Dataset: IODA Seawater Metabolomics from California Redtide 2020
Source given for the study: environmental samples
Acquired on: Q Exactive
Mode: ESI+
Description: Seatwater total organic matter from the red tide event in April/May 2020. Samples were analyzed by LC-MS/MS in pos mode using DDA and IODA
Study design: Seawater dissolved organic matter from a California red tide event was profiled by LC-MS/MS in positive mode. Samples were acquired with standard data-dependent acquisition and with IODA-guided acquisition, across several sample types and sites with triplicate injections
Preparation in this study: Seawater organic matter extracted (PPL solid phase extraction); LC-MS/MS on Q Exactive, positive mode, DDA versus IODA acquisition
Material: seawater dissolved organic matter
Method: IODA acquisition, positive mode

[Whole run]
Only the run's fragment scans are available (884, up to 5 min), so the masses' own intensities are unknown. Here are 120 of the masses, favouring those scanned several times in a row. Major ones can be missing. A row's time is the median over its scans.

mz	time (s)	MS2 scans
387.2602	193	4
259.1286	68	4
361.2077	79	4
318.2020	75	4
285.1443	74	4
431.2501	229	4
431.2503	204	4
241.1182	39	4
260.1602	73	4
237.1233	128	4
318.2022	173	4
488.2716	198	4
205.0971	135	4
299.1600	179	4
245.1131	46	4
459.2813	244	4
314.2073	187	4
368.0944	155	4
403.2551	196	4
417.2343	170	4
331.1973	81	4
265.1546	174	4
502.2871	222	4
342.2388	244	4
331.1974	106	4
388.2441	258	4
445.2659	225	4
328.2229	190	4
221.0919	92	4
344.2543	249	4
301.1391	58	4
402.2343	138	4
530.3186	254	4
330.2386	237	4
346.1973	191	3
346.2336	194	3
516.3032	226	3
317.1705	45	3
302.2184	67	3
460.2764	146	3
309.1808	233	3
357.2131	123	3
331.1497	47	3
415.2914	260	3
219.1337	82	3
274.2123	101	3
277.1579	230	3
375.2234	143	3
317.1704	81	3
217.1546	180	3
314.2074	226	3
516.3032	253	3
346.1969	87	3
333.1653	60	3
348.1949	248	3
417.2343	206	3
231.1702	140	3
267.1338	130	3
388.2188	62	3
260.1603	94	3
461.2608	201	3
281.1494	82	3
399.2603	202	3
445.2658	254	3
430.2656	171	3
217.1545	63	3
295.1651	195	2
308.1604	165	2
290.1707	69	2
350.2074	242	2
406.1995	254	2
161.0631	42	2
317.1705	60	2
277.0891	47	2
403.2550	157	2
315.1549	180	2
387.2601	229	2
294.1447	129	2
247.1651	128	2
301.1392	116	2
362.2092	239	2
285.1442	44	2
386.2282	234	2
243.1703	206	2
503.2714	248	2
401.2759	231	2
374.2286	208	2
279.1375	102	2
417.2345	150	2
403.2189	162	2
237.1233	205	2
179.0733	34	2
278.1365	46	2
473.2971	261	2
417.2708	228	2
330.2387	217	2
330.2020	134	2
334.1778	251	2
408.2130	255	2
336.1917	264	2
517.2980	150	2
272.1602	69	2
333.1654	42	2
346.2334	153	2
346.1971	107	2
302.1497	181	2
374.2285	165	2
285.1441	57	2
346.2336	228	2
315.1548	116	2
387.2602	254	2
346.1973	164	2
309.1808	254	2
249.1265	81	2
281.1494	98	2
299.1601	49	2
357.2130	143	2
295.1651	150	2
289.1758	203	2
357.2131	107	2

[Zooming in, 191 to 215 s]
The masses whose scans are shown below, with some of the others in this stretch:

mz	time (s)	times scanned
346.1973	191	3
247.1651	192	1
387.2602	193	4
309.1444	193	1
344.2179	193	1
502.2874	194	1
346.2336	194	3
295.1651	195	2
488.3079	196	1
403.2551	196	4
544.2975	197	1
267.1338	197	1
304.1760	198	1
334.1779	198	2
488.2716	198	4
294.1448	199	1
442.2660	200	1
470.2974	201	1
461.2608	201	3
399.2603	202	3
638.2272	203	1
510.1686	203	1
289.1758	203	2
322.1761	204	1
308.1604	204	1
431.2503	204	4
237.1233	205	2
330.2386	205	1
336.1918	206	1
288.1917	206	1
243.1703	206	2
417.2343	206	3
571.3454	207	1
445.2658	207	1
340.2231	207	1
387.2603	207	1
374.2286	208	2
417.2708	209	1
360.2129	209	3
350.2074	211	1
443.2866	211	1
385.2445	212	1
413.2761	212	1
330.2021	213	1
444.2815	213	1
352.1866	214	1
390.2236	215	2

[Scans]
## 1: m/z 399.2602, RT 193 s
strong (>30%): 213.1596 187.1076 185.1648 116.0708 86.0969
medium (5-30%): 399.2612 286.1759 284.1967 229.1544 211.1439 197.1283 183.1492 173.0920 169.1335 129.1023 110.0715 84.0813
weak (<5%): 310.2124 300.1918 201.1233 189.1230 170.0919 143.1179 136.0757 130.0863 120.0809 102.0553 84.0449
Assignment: [M+H]+ of C19H34N4O5; a weak lead is CCC(C)C(N)C(=O)NC(C)C(=O)NC(C(=O)N1CCCC1C(=O)O)C(C)C or something close to it. Likely class: Polypeptides.
Peak assignments:
  84.0449 C4H6NO+
  84.0813 C5H10N+
  86.0969 C5H12N+
  110.0715 C5H8N3+
  116.0708 C5H10NO2+
  169.1335 C9H17N2O+
  173.0920 C7H13N2O3+
  183.1492 C10H19N2O+
  185.1648 C10H21N2O+
  187.1076 C8H15N2O3+
  197.1283 C10H17N2O2+
  211.1439 C11H19N2O2+ (loss of C8H16N2O3)
  213.1596 C11H21N2O2+ (loss of C8H14N2O3)
  229.1544 C11H21N2O3+ (loss of C8H14N2O2)
  284.1967 C14H26N3O3+ (loss of C5H9NO2)
  286.1759 C13H24N3O4+ (loss of C6H11NO)
  399.2612 C19H35N4O5+ precursor

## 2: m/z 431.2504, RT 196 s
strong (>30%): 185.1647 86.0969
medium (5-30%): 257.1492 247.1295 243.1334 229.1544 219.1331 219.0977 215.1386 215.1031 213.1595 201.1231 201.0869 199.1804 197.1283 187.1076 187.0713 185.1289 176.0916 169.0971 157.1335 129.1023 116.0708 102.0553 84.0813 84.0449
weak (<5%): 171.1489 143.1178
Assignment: Likely formula C19H34N4O7 ([M+H]+, ion C19H35N4O7+).
Peak assignments:
  84.0449 C4H6NO+
  84.0813 C5H10N+
  86.0969 C5H12N+
  102.0553 C4H8NO2+
  116.0708 C5H10NO2+
  157.1335 C8H17N2O+
  169.0971 C8H13N2O2+
  171.1489 C9H19N2O+
  176.0916 C7H14NO4+
  185.1289 C9H17N2O2+
  185.1647 C10H21N2O+
  187.0713 C7H11N2O4+
  187.1076 C8H15N2O3+
  197.1283 C10H17N2O2+
  199.1804 C11H23N2O+
  201.0869 C8H13N2O4+
  201.1231 C9H17N2O3+
  213.1595 C11H21N2O2+
  215.1031 C9H15N2O4+
  215.1386 C10H19N2O3+
  219.0977 C8H15N2O5+
  219.1331 C9H19N2O4+
  229.1544 C11H21N2O3+
  243.1334 C11H19N2O4+ (loss of C8H16N2O3)
  247.1295 C10H19N2O5+ (loss of C9H16N2O2)
  257.1492 C12H21N2O4+ (loss of C7H14N2O3)

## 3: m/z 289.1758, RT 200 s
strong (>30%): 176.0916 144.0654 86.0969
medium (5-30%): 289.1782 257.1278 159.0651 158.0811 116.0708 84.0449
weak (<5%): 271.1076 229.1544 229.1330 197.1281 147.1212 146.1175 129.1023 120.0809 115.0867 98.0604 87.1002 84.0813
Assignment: Likely formula C13H24N2O5 ([M+H]+, ion C13H25N2O5+). Likely class: Carboxylic acids and derivatives.
Peak assignments:
  84.0449 C4H6NO+
  86.0969 C5H12N+
  116.0708 C5H10NO2+ (loss of C8H15NO3)
  144.0654 C6H10NO3+ (loss of C7H15NO2)
  158.0811 C7H12NO3+ (loss of C6H13NO2)
  159.0651 C7H11O4+ (loss of C6H14N2O)
  176.0916 C7H14NO4+ (loss of C6H11NO)
  289.1782 C13H25N2O5+ precursor

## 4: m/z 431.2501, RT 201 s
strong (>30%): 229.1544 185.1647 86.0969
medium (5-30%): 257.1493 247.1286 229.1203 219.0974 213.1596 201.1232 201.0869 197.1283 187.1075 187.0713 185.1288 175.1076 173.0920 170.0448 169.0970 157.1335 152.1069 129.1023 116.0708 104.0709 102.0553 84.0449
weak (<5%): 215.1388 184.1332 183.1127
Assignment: Likely formula C19H34N4O7 ([M+H]+, ion C19H35N4O7+).
Peak assignments:
  84.0449 C4H6NO+
  86.0969 C5H12N+
  102.0553 C4H8NO2+
  104.0709 C4H10NO2+
  116.0708 C5H10NO2+
  152.1069 C9H14NO+
  157.1335 C8H17N2O+
  169.0970 C8H13N2O2+
  170.0448 C7H8NO4+
  173.0920 C7H13N2O3+
  175.1076 C7H15N2O3+
  183.1127 C9H15N2O2+
  184.1332 C10H18NO2+
  185.1288 C9H17N2O2+
  185.1647 C10H21N2O+
  187.0713 C7H11N2O4+
  187.1075 C8H15N2O3+
  197.1283 C10H17N2O2+
  201.0869 C8H13N2O4+
  201.1232 C9H17N2O3+
  213.1596 C11H21N2O2+
  215.1388 C10H19N2O3+
  219.0974 C8H15N2O5+
  229.1544 C11H21N2O3+
  247.1286 C10H19N2O5+ (loss of C9H16N2O2)
  257.1493 C12H21N2O4+ (loss of C7H14N2O3)

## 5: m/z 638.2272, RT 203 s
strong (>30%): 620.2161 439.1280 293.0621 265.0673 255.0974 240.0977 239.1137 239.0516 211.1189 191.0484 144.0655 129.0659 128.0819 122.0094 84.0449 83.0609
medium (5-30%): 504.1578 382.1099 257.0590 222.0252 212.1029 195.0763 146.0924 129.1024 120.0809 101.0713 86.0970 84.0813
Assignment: Mass differences fit H2O to 620.2161. Low-mass fragments fit 146.0924 C5H12N3O2+, 144.0655 C6H10NO3+, 129.0659 C5H9N2O2+, 128.0819 C5H10N3O+, 101.0713 C4H9N2O+.

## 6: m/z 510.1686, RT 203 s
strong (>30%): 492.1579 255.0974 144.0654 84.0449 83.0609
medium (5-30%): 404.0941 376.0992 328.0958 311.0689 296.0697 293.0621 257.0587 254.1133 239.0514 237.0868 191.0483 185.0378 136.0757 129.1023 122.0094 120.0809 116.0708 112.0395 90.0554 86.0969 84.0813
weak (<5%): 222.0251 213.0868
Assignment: Mass differences fit H2O to 492.1579. Low-mass fragments fit 144.0654 C6H10NO3+, 136.0757 C8H10NO+, 116.0708 C5H10NO2+, 112.0395 C5H6NO2+.

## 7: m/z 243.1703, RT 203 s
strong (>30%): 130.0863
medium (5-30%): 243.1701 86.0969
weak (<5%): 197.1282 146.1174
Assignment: Likely formula C12H22N2O3 ([M+H]+, ion C12H23N2O3+). Likely class: Carboxylic acids and derivatives.
Peak assignments:
  86.0969 C5H12N+ (loss of C7H11NO3)
  130.0863 C6H12NO2+ (loss of C6H11NO)
  243.1701 C12H23N2O3+ precursor

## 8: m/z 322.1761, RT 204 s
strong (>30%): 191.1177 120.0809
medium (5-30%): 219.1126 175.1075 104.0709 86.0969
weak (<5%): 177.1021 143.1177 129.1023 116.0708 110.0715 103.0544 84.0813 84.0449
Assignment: Likely formula C16H23N3O4 ([M+H]+, ion C16H24N3O4+).
Peak assignments:
  86.0969 C5H12N+
  104.0709 C4H10NO2+
  175.1075 C7H15N2O3+ (loss of C9H9NO)
  177.1021 C10H13N2O+ (loss of C6H11NO3)
  191.1177 C11H15N2O+ (loss of C5H9NO3)
  219.1126 C12H15N2O2+ (loss of C4H9NO2)

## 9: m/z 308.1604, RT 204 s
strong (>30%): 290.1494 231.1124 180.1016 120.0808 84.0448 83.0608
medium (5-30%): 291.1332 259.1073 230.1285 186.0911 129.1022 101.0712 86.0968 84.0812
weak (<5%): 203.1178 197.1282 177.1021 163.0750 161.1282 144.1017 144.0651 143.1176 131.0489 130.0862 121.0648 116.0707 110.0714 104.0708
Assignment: Likely formula C15H21N3O4 ([M+H]+, ion C15H22N3O4+). Likely class: Carboxylic acids and derivatives.
Peak assignments:
  83.0608 C4H7N2+
  84.0448 C4H6NO+
  84.0812 C5H10N+
  86.0968 C5H12N+
  101.0712 C4H9N2O+
  180.1016 C10H14NO2+ (loss of C5H8N2O2)
  186.0911 C12H12NO+ (loss of C3H10N2O3)
  230.1285 C13H16N3O+ (loss of C2H6O3)
  231.1124 C13H15N2O2+ (loss of C2H7NO2)
  259.1073 C14H15N2O3+
  290.1494 C15H20N3O3+ (loss of H2O)
  291.1332 C15H19N2O4+ (loss of NH3)
Structure candidates for C15H21N3O4 [M+H]+, most likely first:
  COC(=O)C(Cc1ccccc1)NC(=O)C(N)CCC(N)=O (in silico) 0.21
  something else 0.79

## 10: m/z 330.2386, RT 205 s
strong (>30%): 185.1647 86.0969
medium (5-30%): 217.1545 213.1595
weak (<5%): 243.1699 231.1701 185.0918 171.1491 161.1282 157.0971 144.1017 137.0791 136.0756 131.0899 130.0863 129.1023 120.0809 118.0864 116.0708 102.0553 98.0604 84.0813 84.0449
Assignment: [M+H]+ of C16H31N3O4; a weak lead is Ile-Val-Val, CCC(C)C(N)C(=O)NC(C(=O)NC(C(=O)O)C(C)C)C(C)C or something close to it. Likely class: Polypeptides.
Peak assignments:
  84.0813 C5H10N+
  86.0969 C5H12N+
  185.1647 C10H21N2O+ (loss of C6H11NO3)
  213.1595 C11H21N2O2+ (loss of C5H11NO2)
  217.1545 C10H21N2O3+ (loss of C6H11NO)
Structure candidates for C16H31N3O4 [M+H]+, most likely first:
  Ile-Val-Val, CCC(C)C(N)C(=O)NC(C(=O)NC(C(=O)O)C(C)C)C(C)C 0.22
  Leu-Val-Val, CC(C)CC(N)C(=O)NC(C(=O)NC(C(=O)O)C(C)C)C(C)C 0.19
  Val-Leu-Val, CC(C)CC(NC(=O)C(N)C(C)C)C(=O)NC(C(=O)O)C(C)C 0.03
  something else 0.56

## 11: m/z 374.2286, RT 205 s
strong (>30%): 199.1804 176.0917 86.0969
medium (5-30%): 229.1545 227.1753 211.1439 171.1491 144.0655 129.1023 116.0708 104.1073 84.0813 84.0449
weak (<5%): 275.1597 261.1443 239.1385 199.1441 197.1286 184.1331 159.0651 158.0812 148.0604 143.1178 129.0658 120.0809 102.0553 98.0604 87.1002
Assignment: Likely formula C17H31N3O6 ([M+H]+, ion C17H32N3O6+).
Peak assignments:
  84.0449 C4H6NO+
  84.0813 C5H10N+
  86.0969 C5H12N+
  104.1073 C5H14NO+
  116.0708 C5H10NO2+
  144.0655 C6H10NO3+
  158.0812 C7H12NO3+
  171.1491 C9H19N2O+
  176.0917 C7H14NO4+ (loss of C10H18N2O2)
  197.1286 C10H17N2O2+ (loss of C7H15NO4)
  199.1441 C10H19N2O2+ (loss of C7H13NO4)
  199.1804 C11H23N2O+ (loss of C6H9NO5)
  211.1439 C11H19N2O2+ (loss of C6H13NO4)
  227.1753 C12H23N2O2+ (loss of C5H9NO4)
  229.1545 C11H21N2O3+ (loss of C6H11NO3)
  239.1385 C12H19N2O3+ (loss of C5H13NO3)

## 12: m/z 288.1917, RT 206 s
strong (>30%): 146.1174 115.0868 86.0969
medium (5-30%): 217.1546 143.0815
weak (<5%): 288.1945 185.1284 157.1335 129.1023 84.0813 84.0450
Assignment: Likely formula C13H25N3O4 ([M+H]+, ion C13H26N3O4+). Likely class: Polypeptides.
Peak assignments:
  86.0969 C5H12N+
  115.0868 C5H11N2O+ (loss of C8H15NO3)
  143.0815 C6H11N2O2+ (loss of C7H15NO2)
  146.1174 C7H16NO2+ (loss of C6H10N2O2)
  157.1335 C8H17N2O+ (loss of C5H9NO3)
  217.1546 C10H21N2O3+ (loss of C3H5NO)
  288.1945 C13H26N3O4+ precursor
Structure candidates for C13H25N3O4 [M+H]+, most likely first:
  COC(=O)C(CC(C)C)NC(=O)C(C)NC(=O)C(C)N (in silico) 0.12
  CCC(C)C(NC(=O)C(C)NC(=O)C(C)N)C(=O)OC (in silico) 0.04
  something else 0.84

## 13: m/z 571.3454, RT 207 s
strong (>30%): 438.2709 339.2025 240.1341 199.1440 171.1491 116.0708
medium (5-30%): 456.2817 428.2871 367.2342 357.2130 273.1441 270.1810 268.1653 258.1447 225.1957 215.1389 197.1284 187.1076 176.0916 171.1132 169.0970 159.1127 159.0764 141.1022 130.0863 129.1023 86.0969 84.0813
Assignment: Likely formula C26H46N6O8 ([M+H]+, ion C26H47N6O8+).
Peak assignments:
  84.0813 C5H10N+
  86.0969 C5H12N+
  116.0708 C5H10NO2+
  130.0863 C6H12NO2+
  141.1022 C7H13N2O+
  159.0764 C6H11N2O3+
  159.1127 C7H15N2O2+
  169.0970 C8H13N2O2+
  171.1132 C8H15N2O2+
  171.1491 C9H19N2O+
  176.0916 C7H14NO4+
  187.1076 C8H15N2O3+
  197.1284 C10H17N2O2+
  199.1440 C10H19N2O2+
  215.1389 C10H19N2O3+
  225.1957 C13H25N2O+
  240.1341 C11H18N3O3+
  258.1447 C11H20N3O4+
  268.1653 C13H22N3O3+
  270.1810 C13H24N3O3+
  273.1441 C12H21N2O5+
  339.2025 C16H27N4O4+
  357.2130 C16H29N4O5+
  367.2342 C18H31N4O4+
  428.2871 C20H38N5O5+ (loss of C6H9NO3)
  438.2709 C21H36N5O5+ (loss of C5H11NO3)
  456.2817 C21H38N5O6+ (loss of C5H9NO2)

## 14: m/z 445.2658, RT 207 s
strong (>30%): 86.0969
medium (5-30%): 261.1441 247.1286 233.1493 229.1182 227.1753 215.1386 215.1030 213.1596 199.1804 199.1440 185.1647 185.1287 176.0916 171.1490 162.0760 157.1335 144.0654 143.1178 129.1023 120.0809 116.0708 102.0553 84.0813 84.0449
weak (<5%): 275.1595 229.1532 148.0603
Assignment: Likely formula C20H36N4O7 ([M+H]+, ion C20H37N4O7+).
Peak assignments:
  84.0449 C4H6NO+
  84.0813 C5H10N+
  86.0969 C5H12N+
  102.0553 C4H8NO2+
  116.0708 C5H10NO2+
  144.0654 C6H10NO3+
  148.0603 C5H10NO4+
  157.1335 C8H17N2O+
  162.0760 C6H12NO4+
  171.1490 C9H19N2O+
  176.0916 C7H14NO4+
  185.1287 C9H17N2O2+
  185.1647 C10H21N2O+
  199.1440 C10H19N2O2+
  199.1804 C11H23N2O+
  213.1596 C11H21N2O2+
  215.1030 C9H15N2O4+
  215.1386 C10H19N2O3+
  227.1753 C12H23N2O2+
  229.1182 C10H17N2O4+
  233.1493 C10H21N2O4+
  247.1286 C10H19N2O5+ (loss of C10H18N2O2)
  261.1441 C11H21N2O5+ (loss of C9H16N2O2)
  275.1595 C12H23N2O5+ (loss of C8H14N2O2)

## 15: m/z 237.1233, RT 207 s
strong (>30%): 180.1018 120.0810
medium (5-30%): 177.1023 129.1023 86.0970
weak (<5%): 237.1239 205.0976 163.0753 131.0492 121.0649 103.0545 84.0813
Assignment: [M+H]+ of C12H16N2O3; probably methyl (2S)-2-[(2-aminoacetyl)amino]-3-phenylpropanoate, COC(=O)C(Cc1ccccc1)NC(=O)CN or a near isomer. Likely class: Carboxylic acids and derivatives.
Peak assignments:
  84.0813 C5H10N+ (loss of C7H7NO3)
  86.0970 C5H12N+ (loss of C7H5NO3)
  177.1023 C10H13N2O+ (loss of C2H4O2)
  180.1018 C10H14NO2+ (loss of C2H3NO)
  237.1239 C12H17N2O3+ precursor

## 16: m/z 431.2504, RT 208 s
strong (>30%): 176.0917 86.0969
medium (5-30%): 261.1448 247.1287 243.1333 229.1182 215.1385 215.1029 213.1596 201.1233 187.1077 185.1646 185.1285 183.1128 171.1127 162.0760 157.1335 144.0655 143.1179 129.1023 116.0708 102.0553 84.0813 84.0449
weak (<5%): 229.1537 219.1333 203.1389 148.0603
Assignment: Likely formula C19H34N4O7 ([M+H]+, ion C19H35N4O7+).
Peak assignments:
  84.0449 C4H6NO+
  84.0813 C5H10N+
  86.0969 C5H12N+
  102.0553 C4H8NO2+
  116.0708 C5H10NO2+
  144.0655 C6H10NO3+
  148.0603 C5H10NO4+
  157.1335 C8H17N2O+
  162.0760 C6H12NO4+
  171.1127 C8H15N2O2+
  176.0917 C7H14NO4+
  183.1128 C9H15N2O2+
  185.1285 C9H17N2O2+
  185.1646 C10H21N2O+
  187.1077 C8H15N2O3+
  201.1233 C9H17N2O3+
  203.1389 C9H19N2O3+
  213.1596 C11H21N2O2+
  215.1029 C9H15N2O4+
  215.1385 C10H19N2O3+
  219.1333 C9H19N2O4+
  229.1182 C10H17N2O4+
  229.1537 C11H21N2O3+
  243.1333 C11H19N2O4+ (loss of C8H16N2O3)
  247.1287 C10H19N2O5+ (loss of C9H16N2O2)
  261.1448 C11H21N2O5+ (loss of C8H14N2O2)

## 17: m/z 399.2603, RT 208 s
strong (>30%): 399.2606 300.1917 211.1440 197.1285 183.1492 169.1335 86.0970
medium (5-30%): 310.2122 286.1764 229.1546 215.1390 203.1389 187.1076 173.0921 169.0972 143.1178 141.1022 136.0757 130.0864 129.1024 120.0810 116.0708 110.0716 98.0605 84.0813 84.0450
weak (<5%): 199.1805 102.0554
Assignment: Likely formula C19H34N4O5 ([M+H]+, ion C19H35N4O5+). Likely class: Polypeptides.
Peak assignments:
  84.0450 C4H6NO+
  84.0813 C5H10N+
  86.0970 C5H12N+
  98.0605 C5H8NO+
  102.0554 C4H8NO2+
  110.0716 C5H8N3+
  116.0708 C5H10NO2+
  130.0864 C6H12NO2+
  136.0757 C8H10NO+
  141.1022 C7H13N2O+
  169.0972 C8H13N2O2+
  169.1335 C9H17N2O+
  173.0921 C7H13N2O3+
  183.1492 C10H19N2O+
  187.1076 C8H15N2O3+
  197.1285 C10H17N2O2+
  199.1805 C11H23N2O+
  203.1389 C9H19N2O3+ (loss of C10H16N2O2)
  211.1440 C11H19N2O2+ (loss of C8H16N2O3)
  215.1390 C10H19N2O3+ (loss of C9H16N2O2)
  229.1546 C11H21N2O3+ (loss of C8H14N2O2)
  286.1764 C13H24N3O4+ (loss of C6H11NO)
  300.1917 C14H26N3O4+ (loss of C5H9NO)
  310.2122 C16H28N3O3+ (loss of C3H7NO2)
  399.2606 C19H35N4O5+ precursor
Structure candidates for C19H34N4O5 [M+H]+, most likely first:
  CCC(C)C(NC(=O)C1CCCN1C(=O)C(N)C(C)C)C(=O)NC(C)C(=O)O (in silico) 0.06
  CC(C)CC(NC(=O)C1CCCN1C(=O)C(N)C(C)C)C(=O)NC(C)C(=O)O (in silico) 0.06
  something else 0.88

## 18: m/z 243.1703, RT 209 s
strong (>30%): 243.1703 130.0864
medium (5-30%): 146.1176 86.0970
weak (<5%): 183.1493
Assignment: Likely formula C12H22N2O3 ([M+H]+, ion C12H23N2O3+). Likely class: Carboxylic acids and derivatives.
Peak assignments:
  86.0970 C5H12N+ (loss of C7H11NO3)
  130.0864 C6H12NO2+ (loss of C6H11NO)
  146.1176 C7H16NO2+ (loss of C5H7NO)
  183.1493 C10H19N2O+ (loss of C2H4O2)
  243.1703 C12H23N2O3+ precursor

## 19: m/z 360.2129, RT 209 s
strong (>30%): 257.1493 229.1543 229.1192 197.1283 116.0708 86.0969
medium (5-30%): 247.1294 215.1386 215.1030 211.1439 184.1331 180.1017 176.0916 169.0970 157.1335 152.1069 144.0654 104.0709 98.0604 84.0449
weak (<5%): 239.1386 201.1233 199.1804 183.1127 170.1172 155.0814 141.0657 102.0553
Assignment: Likely formula C16H29N3O6 ([M+H]+, ion C16H30N3O6+).
Peak assignments:
  84.0449 C4H6NO+
  86.0969 C5H12N+
  98.0604 C5H8NO+
  104.0709 C4H10NO2+
  116.0708 C5H10NO2+
  144.0654 C6H10NO3+
  152.1069 C9H14NO+
  157.1335 C8H17N2O+
  169.0970 C8H13N2O2+ (loss of C8H17NO4)
  176.0916 C7H14NO4+ (loss of C9H16N2O2)
  180.1017 C10H14NO2+ (loss of C6H16N2O4)
  184.1331 C10H18NO2+ (loss of C6H12N2O4)
  197.1283 C10H17N2O2+ (loss of C6H13NO4)
  201.1233 C9H17N2O3+ (loss of C7H13NO3)
  211.1439 C11H19N2O2+ (loss of C5H11NO4)
  215.1030 C9H15N2O4+ (loss of C7H15NO2)
  215.1386 C10H19N2O3+ (loss of C6H11NO3)
  229.1543 C11H21N2O3+ (loss of C5H9NO3)
  247.1294 C10H19N2O5+ (loss of C6H11NO)
  257.1493 C12H21N2O4+ (loss of C4H9NO2)

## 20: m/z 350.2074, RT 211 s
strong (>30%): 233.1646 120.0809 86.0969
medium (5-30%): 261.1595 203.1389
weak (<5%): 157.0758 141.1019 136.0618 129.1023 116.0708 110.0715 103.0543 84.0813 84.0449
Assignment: [M+H]+ of C18H27N3O4; a weak lead is Phe-Ile-Ala, CCC(C)C(NC(=O)C(N)Cc1ccccc1)C(=O)NC(C)C(=O)O or something close to it. Likely class: Polypeptides.
Peak assignments:
  86.0969 C5H12N+
  203.1389 C9H19N2O3+ (loss of C9H9NO)
  233.1646 C14H21N2O+ (loss of C4H7NO3)
  261.1595 C15H21N2O2+ (loss of C3H7NO2)
Structure candidates for C18H27N3O4 [M+H]+, most likely first:
  Phe-Ile-Ala, CCC(C)C(NC(=O)C(N)Cc1ccccc1)C(=O)NC(C)C(=O)O 0.03
  Leu-Phe-Ala, CC(C)CC(N)C(=O)NC(Cc1ccccc1)C(=O)NC(C)C(=O)O 0.03
  Ile-Phe-Ala, CCC(C)C(N)C(=O)NC(Cc1ccccc1)C(=O)NC(C)C(=O)O 0.03
  Phe-Ala-Ile, CCC(C)C(NC(=O)C(C)NC(=O)C(N)Cc1ccccc1)C(=O)O 0.03
  something else 0.88

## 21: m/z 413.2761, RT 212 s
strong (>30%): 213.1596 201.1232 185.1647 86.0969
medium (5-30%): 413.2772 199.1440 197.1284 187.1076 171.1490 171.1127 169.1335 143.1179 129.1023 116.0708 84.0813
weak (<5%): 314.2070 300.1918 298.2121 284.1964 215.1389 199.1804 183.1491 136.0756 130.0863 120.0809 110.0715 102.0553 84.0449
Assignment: Likely formula C20H36N4O5 ([M+H]+, ion C20H37N4O5+).
Peak assignments:
  84.0449 C4H6NO+
  84.0813 C5H10N+
  86.0969 C5H12N+
  116.0708 C5H10NO2+
  169.1335 C9H17N2O+
  171.1127 C8H15N2O2+
  171.1490 C9H19N2O+
  185.1647 C10H21N2O+
  187.1076 C8H15N2O3+
  197.1284 C10H17N2O2+
  199.1440 C10H19N2O2+
  201.1232 C9H17N2O3+
  213.1596 C11H21N2O2+
  215.1389 C10H19N2O3+ (loss of C10H18N2O2)
  300.1918 C14H26N3O4+ (loss of C6H11NO)
  413.2772 C20H37N4O5+ precursor

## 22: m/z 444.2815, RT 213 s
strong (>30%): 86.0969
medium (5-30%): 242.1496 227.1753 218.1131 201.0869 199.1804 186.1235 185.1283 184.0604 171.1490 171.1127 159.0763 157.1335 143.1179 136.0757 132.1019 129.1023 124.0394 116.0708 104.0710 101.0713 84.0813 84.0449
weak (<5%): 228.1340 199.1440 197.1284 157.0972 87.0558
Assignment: Best ion formula, uncertain: C20H38N5O6+.
Peak assignments:
  84.0449 C4H6NO+
  84.0813 C5H10N+
  86.0969 C5H12N+
  87.0558 C3H7N2O+
  101.0713 C4H9N2O+
  104.0710 C4H10NO2+
  116.0708 C5H10NO2+
  124.0394 C6H6NO2+
  132.1019 C6H14NO2+
  136.0757 C8H10NO+
  157.0972 C7H13N2O2+
  157.1335 C8H17N2O+
  159.0763 C6H11N2O3+
  171.1127 C8H15N2O2+
  171.1490 C9H19N2O+
  184.0604 C8H10NO4+
  185.1283 C9H17N2O2+
  186.1235 C8H16N3O2+
  197.1284 C10H17N2O2+
  199.1440 C10H19N2O2+
  199.1804 C11H23N2O+
  201.0869 C8H13N2O4+
  218.1131 C8H16N3O4+
  227.1753 C12H23N2O2+
  228.1340 C10H18N3O3+
  242.1496 C11H20N3O3+

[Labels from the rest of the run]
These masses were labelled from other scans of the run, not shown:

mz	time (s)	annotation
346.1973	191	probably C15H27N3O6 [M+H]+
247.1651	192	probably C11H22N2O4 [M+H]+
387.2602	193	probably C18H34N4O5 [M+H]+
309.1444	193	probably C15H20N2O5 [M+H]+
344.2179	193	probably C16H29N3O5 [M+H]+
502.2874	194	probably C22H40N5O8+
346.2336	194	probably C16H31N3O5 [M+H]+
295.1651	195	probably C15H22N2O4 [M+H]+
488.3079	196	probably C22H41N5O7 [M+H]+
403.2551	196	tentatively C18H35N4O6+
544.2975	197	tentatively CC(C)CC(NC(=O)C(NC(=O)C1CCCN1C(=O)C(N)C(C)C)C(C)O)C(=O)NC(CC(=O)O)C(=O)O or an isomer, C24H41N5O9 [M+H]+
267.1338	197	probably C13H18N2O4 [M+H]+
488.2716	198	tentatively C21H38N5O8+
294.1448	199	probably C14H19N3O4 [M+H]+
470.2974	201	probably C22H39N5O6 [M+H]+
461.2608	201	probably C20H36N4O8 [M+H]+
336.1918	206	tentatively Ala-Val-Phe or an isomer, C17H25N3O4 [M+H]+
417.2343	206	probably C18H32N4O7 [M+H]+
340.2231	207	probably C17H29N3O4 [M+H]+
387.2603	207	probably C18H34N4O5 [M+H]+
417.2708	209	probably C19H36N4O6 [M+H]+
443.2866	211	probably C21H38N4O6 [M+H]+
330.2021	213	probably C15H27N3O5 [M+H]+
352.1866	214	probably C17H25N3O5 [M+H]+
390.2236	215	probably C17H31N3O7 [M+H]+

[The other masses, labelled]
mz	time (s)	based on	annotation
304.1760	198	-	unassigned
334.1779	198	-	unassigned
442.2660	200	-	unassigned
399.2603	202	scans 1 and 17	tentatively CCC(C)C(N)C(=O)NC(C)C(=O)NC(C(=O)N1CCCC1C(=O)O)C(C)C or an isomer, C19H34N4O5 [M+H]+
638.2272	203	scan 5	unassigned
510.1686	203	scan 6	unassigned
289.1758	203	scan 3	probably C13H24N2O5 [M+H]+
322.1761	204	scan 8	probably C16H23N3O4 [M+H]+
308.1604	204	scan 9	probably C15H21N3O4 [M+H]+
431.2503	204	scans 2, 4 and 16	probably C19H34N4O7 [M+H]+
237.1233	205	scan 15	likely methyl (2S)-2-[(2-aminoacetyl)amino]-3-phenylpropanoate or an isomer, C12H16N2O3 [M+H]+
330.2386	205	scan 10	tentatively Ile-Val-Val or an isomer, C16H31N3O4 [M+H]+
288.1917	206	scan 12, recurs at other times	probably C13H25N3O4 [M+H]+ (perhaps background, or a peak's tail)
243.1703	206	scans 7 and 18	probably C12H22N2O3 [M+H]+
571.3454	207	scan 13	probably C26H46N6O8 [M+H]+
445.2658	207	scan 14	probably C20H36N4O7 [M+H]+
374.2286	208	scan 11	probably C17H31N3O6 [M+H]+
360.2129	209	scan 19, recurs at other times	probably C16H29N3O6 [M+H]+ (perhaps background, or a peak's tail)
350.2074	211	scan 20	tentatively Phe-Ile-Ala or an isomer, C18H27N3O4 [M+H]+
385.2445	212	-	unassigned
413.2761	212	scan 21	probably C20H36N4O5 [M+H]+
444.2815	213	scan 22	tentatively C20H38N5O6+